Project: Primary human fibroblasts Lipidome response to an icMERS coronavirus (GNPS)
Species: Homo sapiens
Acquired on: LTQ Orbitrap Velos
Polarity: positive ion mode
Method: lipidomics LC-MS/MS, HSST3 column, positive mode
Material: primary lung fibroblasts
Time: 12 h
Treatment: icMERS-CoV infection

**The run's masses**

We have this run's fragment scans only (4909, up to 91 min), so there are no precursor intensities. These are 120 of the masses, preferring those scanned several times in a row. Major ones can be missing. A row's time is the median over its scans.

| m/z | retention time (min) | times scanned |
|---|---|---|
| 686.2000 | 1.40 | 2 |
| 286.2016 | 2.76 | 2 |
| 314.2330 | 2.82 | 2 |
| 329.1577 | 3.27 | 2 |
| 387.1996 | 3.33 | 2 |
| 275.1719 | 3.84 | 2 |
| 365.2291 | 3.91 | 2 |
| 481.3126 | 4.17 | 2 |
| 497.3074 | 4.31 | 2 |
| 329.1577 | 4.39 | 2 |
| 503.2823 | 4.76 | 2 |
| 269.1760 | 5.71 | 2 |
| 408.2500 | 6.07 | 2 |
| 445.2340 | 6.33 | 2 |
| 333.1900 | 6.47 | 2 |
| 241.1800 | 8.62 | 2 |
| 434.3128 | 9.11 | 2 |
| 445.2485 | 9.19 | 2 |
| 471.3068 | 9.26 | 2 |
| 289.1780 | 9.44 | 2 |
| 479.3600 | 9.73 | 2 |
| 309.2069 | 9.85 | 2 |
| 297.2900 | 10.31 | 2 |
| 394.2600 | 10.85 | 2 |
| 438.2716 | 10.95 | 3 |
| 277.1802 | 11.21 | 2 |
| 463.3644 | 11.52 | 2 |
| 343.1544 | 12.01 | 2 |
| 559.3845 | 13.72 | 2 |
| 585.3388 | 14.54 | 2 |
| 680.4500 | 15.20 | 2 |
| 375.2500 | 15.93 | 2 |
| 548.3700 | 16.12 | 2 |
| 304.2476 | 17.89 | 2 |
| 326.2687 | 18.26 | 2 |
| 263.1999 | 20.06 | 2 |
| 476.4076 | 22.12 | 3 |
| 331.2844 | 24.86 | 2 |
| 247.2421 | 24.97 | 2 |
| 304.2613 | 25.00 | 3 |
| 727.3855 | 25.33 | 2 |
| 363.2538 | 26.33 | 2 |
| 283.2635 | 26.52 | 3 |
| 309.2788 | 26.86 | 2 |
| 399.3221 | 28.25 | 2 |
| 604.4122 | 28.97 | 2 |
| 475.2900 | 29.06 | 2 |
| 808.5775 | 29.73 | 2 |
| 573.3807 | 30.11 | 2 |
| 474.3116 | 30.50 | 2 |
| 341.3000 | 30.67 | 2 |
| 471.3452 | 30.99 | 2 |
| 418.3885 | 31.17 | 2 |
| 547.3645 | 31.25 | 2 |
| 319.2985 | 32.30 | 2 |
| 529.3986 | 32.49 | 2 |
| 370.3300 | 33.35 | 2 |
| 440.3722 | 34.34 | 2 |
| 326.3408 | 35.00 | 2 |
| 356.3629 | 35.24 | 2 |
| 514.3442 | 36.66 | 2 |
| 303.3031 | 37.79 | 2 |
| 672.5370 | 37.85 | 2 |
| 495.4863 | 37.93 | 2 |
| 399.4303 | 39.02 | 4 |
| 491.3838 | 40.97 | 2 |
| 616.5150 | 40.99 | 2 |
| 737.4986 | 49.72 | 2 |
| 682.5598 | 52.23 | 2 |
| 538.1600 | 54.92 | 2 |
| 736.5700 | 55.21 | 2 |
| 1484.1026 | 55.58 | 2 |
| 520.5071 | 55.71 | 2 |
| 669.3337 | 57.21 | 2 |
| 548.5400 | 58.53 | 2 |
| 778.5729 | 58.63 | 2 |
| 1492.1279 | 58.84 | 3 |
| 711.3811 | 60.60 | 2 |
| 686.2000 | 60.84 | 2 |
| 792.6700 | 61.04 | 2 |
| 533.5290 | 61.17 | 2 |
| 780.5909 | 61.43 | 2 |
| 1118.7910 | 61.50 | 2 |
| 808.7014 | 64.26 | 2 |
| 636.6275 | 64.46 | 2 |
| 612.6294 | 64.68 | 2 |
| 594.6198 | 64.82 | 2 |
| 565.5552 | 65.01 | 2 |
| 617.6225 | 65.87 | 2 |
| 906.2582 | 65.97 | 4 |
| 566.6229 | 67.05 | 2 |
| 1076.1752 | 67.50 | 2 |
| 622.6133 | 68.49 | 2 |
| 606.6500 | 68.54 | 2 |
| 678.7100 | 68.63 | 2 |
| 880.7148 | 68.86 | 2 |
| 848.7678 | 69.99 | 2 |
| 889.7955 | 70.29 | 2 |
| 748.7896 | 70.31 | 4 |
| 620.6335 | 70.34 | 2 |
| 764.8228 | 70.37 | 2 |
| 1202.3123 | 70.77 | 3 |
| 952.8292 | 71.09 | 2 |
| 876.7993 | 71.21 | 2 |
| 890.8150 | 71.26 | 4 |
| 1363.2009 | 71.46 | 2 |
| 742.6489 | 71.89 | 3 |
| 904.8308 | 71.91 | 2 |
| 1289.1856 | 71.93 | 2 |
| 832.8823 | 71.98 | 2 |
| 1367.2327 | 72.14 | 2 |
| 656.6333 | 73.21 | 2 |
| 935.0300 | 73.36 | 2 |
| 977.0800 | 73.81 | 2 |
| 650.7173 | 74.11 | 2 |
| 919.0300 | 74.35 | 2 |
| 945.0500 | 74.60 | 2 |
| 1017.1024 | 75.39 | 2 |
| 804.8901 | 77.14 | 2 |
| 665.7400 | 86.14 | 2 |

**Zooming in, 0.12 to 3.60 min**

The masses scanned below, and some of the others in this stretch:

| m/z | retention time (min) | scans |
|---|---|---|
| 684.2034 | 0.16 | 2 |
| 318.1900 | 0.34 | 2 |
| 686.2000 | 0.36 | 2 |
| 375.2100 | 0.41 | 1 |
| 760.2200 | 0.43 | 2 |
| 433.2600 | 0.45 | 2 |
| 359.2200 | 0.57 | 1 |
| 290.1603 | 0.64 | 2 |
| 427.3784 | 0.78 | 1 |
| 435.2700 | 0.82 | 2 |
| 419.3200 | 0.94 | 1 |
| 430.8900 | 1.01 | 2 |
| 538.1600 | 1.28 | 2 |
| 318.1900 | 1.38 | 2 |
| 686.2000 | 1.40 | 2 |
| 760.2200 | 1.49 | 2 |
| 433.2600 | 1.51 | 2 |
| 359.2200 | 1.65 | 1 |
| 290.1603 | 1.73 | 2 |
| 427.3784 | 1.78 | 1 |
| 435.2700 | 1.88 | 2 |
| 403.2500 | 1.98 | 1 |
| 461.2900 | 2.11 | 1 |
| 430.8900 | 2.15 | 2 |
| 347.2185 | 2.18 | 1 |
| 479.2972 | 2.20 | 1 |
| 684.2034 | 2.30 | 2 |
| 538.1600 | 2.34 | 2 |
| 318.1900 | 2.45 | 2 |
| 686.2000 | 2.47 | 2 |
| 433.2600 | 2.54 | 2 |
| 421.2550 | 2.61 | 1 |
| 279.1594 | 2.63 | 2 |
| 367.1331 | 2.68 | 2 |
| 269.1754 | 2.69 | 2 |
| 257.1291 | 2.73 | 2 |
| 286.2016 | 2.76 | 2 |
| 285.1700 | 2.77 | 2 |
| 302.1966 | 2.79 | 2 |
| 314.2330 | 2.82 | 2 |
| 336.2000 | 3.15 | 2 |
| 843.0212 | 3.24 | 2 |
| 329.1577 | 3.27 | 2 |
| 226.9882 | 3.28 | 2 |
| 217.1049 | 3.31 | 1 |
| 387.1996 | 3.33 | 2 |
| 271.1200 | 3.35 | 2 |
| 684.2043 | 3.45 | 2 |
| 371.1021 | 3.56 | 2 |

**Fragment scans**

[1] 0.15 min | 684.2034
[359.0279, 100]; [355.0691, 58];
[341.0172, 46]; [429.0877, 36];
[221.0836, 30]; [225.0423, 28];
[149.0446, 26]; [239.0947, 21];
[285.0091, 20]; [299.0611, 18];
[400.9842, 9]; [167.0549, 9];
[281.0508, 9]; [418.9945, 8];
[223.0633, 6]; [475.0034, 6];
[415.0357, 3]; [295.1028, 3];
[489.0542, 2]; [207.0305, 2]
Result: Reads as siloxane background ion.

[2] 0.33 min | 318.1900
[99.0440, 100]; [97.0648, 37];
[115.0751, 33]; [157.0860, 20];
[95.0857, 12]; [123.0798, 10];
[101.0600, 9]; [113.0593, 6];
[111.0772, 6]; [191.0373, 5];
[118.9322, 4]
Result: Likely formula C15H24O6 ([M+NH4]+, ion C15H28NO6+).
Peak assignments:
  95.0857 = C7H11+
  97.0648 = C6H9O+
  99.0440 = C5H7O2+
  101.0600 = C5H9O2+
  113.0593 = C6H9O2+
  115.0751 = C6H11O2+
  123.0798 = C8H11O+
  157.0860 = C8H13O3+

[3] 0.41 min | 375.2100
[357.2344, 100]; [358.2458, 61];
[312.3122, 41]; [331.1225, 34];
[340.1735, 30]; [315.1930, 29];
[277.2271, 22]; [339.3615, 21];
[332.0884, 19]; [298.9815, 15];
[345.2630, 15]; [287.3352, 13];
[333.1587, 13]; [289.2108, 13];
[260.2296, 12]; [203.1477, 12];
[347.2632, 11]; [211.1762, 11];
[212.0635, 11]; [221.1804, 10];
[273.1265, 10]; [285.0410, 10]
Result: Losses from the precursor: H2O + NH3 to 340.1735, C3H2O3 to 289.2108.

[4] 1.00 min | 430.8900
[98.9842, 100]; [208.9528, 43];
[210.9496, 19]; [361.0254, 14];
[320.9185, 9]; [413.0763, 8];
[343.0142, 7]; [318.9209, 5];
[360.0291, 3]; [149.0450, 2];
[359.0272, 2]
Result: Reads as inorganic or metal-containing ion.

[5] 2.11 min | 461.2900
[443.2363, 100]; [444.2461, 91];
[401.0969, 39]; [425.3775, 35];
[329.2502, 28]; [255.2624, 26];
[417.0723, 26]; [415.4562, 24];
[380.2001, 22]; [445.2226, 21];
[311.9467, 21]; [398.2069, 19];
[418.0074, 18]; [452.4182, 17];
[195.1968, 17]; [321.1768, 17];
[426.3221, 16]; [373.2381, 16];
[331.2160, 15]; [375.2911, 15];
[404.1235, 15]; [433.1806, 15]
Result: Losses from the precursor: C3H2O3 to 375.2911, C5H8O4 to 329.2502.

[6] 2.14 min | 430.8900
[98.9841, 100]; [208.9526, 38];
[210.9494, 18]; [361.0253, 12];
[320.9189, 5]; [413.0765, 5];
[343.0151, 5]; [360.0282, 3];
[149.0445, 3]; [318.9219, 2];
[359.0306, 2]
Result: Reads as inorganic or metal-containing ion.

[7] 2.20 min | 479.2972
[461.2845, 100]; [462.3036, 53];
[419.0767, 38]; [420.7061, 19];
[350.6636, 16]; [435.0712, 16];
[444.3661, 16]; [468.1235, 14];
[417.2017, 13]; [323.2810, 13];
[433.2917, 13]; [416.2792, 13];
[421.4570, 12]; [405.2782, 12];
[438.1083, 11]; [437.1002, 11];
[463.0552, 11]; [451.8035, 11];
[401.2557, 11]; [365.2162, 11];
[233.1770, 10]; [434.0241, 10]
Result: Losses from the precursor: H2O to 461.2845, CH2O2 to 433.2917.

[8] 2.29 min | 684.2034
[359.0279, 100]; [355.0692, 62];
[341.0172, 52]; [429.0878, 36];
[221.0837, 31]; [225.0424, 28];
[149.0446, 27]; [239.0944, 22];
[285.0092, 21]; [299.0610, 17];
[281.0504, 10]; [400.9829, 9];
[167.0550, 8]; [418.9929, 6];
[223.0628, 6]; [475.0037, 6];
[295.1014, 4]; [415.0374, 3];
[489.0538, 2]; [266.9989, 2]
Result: Reads as siloxane background ion.

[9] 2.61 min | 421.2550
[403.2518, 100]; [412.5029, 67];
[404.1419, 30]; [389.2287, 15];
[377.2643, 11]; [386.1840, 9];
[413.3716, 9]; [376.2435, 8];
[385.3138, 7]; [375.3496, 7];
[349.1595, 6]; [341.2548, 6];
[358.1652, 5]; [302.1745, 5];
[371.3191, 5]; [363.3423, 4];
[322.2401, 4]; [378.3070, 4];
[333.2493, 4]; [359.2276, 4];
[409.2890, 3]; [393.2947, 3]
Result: Losses from the precursor: CH4O to 389.2287, CO2 to 377.2643.

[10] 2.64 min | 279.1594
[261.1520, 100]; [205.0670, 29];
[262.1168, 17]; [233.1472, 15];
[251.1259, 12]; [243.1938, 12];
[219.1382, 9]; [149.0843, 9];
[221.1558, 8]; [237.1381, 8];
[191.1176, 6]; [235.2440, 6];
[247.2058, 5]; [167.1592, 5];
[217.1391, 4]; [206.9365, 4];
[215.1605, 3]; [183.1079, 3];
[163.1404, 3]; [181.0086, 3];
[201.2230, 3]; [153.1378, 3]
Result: Best ion formula, uncertain: C16H23O4+.

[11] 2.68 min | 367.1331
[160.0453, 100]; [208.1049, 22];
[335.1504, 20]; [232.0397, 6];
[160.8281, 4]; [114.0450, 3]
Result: The ion is C17H23N2O5S+. This scan alone may not settle the call. Much of the strong signal is not assigned to this ion.

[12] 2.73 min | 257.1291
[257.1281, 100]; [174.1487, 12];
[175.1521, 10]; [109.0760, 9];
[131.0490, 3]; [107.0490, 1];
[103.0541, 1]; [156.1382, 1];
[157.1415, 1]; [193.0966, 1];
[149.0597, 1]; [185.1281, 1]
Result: Low-mass fragments fit 109.0760 C6H9N2+, 103.0541 C8H7+.

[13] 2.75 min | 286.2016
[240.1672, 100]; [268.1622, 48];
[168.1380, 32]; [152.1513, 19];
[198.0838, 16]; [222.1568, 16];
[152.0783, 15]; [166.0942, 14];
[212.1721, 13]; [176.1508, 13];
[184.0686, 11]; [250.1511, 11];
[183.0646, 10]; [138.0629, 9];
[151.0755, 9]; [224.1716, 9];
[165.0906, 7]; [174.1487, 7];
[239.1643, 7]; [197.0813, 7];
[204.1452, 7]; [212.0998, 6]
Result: Best ion formula, uncertain: C15H28NO4+. This scan alone may not settle the call. Much of the strong signal is not assigned to this ion.

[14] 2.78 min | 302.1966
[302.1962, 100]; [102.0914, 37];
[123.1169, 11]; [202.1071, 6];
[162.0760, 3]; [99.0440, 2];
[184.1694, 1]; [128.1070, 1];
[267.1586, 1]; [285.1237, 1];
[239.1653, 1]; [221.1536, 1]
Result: Tentatively CC1(C)CC(OC(=O)CCC(=O)O)CC(C)(C)N1CCO or a related isomer (C15H27NO5, [M+H]+).
Peak assignments:
  99.0440 = C5H7O2+
  102.0914 = C5H12NO+
  123.1169 = C9H15+
  162.0760 = C6H12NO4+
  202.1071 = C9H16NO4+
  302.1962 = C15H28NO5+ precursor

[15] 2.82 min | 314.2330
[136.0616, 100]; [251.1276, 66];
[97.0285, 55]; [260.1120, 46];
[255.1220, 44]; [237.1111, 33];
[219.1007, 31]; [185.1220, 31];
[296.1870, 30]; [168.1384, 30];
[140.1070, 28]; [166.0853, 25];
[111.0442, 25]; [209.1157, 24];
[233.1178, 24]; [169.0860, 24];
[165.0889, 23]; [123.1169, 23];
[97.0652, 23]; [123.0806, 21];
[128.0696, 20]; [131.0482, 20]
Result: Best ion formula, uncertain: C17H32NO4+. This scan alone may not settle the call.
Peak assignments:
  97.0285 = C5H5O2+
  97.0652 = C6H9O+
  111.0442 = C6H7O2+
  123.0806 = C8H11O+
  123.1169 = C9H15+
  128.0696 = C6H10NO2+
  131.0482 = C9H7O+
  136.0616 = C4H10NO4+
  140.1070 = C8H14NO+
  166.0853 = C9H12NO2+
  168.1384 = C10H18NO+
  169.0860 = C9H13O3+

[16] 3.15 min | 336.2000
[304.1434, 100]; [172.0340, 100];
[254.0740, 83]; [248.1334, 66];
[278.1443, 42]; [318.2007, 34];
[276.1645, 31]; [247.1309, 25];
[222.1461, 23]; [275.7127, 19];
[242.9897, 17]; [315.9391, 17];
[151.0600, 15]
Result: Best ion formula, uncertain: C15H30NO7+. This ion alone may not settle the call.

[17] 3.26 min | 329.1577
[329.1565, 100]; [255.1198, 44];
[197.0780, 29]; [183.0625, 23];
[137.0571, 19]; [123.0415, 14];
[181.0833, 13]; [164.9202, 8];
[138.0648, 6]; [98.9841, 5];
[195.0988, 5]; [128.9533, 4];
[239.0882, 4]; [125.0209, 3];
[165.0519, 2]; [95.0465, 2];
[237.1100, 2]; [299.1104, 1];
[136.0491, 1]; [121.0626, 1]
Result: Likely formula C14H26O7 ([M+Na]+, ion C14H26NaO7+).
Peak assignments:
  123.0415 = C5H8NaO2+
  125.0209 = C4H6NaO3+
  137.0571 = C6H10NaO2+
  165.0519 = C7H10NaO3+
  181.0833 = C8H14NaO3+
  183.0625 = C7H12NaO4+
  195.0988 = C9H16NaO3+
  197.0780 = C8H14NaO4+
  239.0882 = C10H16NaO5+
  255.1198 = C11H20NaO5+
  329.1565 = C14H26NaO7+ precursor

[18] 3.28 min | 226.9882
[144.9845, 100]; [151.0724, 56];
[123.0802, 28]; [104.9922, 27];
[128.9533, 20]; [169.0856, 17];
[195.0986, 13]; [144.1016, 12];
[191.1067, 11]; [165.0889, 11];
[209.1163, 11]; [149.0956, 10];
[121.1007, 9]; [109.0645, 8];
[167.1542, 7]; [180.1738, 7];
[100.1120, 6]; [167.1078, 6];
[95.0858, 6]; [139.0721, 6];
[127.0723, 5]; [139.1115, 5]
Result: Reads as salt cluster ion (C4H7O5Na4+).

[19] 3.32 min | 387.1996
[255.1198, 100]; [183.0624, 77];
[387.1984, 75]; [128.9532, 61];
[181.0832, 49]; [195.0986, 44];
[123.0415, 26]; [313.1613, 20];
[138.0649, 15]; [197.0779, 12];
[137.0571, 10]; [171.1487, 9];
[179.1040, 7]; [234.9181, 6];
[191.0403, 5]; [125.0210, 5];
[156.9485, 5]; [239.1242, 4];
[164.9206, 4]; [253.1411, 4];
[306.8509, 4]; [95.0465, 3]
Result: Likely formula C17H32O8 ([M+Na]+, ion C17H32NaO8+).
Peak assignments:
  123.0415 = C5H8NaO2+
  125.0210 = C4H6NaO3+
  137.0571 = C6H10NaO2+
  179.1040 = C9H16NaO2+
  181.0832 = C8H14NaO3+
  183.0624 = C7H12NaO4+
  195.0986 = C9H16NaO3+
  197.0779 = C8H14NaO4+
  239.1242 = C11H20NaO4+
  255.1198 = C11H20NaO5+
  313.1613 = C14H26NaO6+
  387.1984 = C17H32NaO8+ precursor

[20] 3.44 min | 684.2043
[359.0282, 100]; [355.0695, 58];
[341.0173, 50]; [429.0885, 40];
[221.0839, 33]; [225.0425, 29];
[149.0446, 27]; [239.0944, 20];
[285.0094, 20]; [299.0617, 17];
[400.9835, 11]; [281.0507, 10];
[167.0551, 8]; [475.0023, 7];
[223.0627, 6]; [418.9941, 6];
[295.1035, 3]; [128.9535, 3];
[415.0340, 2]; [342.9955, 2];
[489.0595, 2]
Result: Reads as siloxane background ion.

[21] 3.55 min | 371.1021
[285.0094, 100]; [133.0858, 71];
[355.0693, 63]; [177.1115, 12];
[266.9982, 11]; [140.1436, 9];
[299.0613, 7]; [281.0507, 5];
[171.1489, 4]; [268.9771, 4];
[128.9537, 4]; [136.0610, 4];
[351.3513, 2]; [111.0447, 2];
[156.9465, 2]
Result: Reads as siloxane background ion.

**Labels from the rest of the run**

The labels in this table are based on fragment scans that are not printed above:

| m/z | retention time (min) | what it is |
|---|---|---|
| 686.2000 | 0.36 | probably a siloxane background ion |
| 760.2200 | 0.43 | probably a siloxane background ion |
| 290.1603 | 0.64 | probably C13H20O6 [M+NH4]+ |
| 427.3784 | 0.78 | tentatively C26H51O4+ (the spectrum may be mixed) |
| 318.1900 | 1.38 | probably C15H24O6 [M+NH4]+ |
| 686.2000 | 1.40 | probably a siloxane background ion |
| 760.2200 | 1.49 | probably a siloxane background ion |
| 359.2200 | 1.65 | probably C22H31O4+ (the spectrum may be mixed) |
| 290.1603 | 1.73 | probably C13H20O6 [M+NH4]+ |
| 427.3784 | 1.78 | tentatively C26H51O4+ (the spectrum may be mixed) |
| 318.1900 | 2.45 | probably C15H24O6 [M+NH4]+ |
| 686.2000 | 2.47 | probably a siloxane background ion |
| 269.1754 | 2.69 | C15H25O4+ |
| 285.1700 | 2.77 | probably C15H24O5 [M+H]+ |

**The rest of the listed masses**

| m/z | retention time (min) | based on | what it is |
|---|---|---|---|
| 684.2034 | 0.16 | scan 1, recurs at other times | probably a siloxane background ion (perhaps background, or a peak's tail) |
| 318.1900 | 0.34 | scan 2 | probably C15H24O6 [M+NH4]+ |
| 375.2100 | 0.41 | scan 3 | no label |
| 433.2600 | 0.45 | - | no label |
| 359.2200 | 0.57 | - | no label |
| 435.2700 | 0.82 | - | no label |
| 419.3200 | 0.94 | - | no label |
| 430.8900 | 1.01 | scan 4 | probably an inorganic or metal-containing ion |
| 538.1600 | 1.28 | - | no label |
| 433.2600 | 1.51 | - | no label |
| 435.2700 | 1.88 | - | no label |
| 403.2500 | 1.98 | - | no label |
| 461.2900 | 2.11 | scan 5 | no label |
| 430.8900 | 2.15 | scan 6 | probably an inorganic or metal-containing ion |
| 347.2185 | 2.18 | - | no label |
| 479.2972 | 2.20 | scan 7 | no label |
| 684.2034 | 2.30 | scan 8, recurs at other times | probably a siloxane background ion (perhaps background, or a peak's tail) |
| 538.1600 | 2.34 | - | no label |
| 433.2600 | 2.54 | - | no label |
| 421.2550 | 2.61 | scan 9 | no label |
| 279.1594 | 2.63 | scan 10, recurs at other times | tentatively C16H23O4+ (perhaps background, or a peak's tail) |
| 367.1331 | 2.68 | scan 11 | probably C17H23N2O5S+ (the spectrum may be mixed) |
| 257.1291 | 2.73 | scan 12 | no label |
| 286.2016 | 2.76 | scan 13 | tentatively C15H28NO4+ (the spectrum may be mixed) |
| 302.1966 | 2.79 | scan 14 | tentatively CC1(C)CC(OC(=O)CCC(=O)O)CC(C)(C)N1CCO or an isomer, C15H27NO5 [M+H]+, usually a lab contaminant |
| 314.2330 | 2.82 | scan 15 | tentatively C17H32NO4+ |
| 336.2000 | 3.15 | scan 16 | tentatively C15H30NO7+ |
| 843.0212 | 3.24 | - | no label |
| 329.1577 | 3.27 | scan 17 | probably C14H26O7 [M+Na]+ |
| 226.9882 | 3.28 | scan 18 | probably a salt cluster ion |
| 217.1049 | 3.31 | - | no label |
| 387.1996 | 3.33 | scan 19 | probably C17H32O8 [M+Na]+ |
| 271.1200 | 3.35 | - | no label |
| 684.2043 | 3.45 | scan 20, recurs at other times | probably a siloxane background ion (perhaps background, or a peak's tail) |
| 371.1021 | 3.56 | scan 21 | probably a siloxane background ion |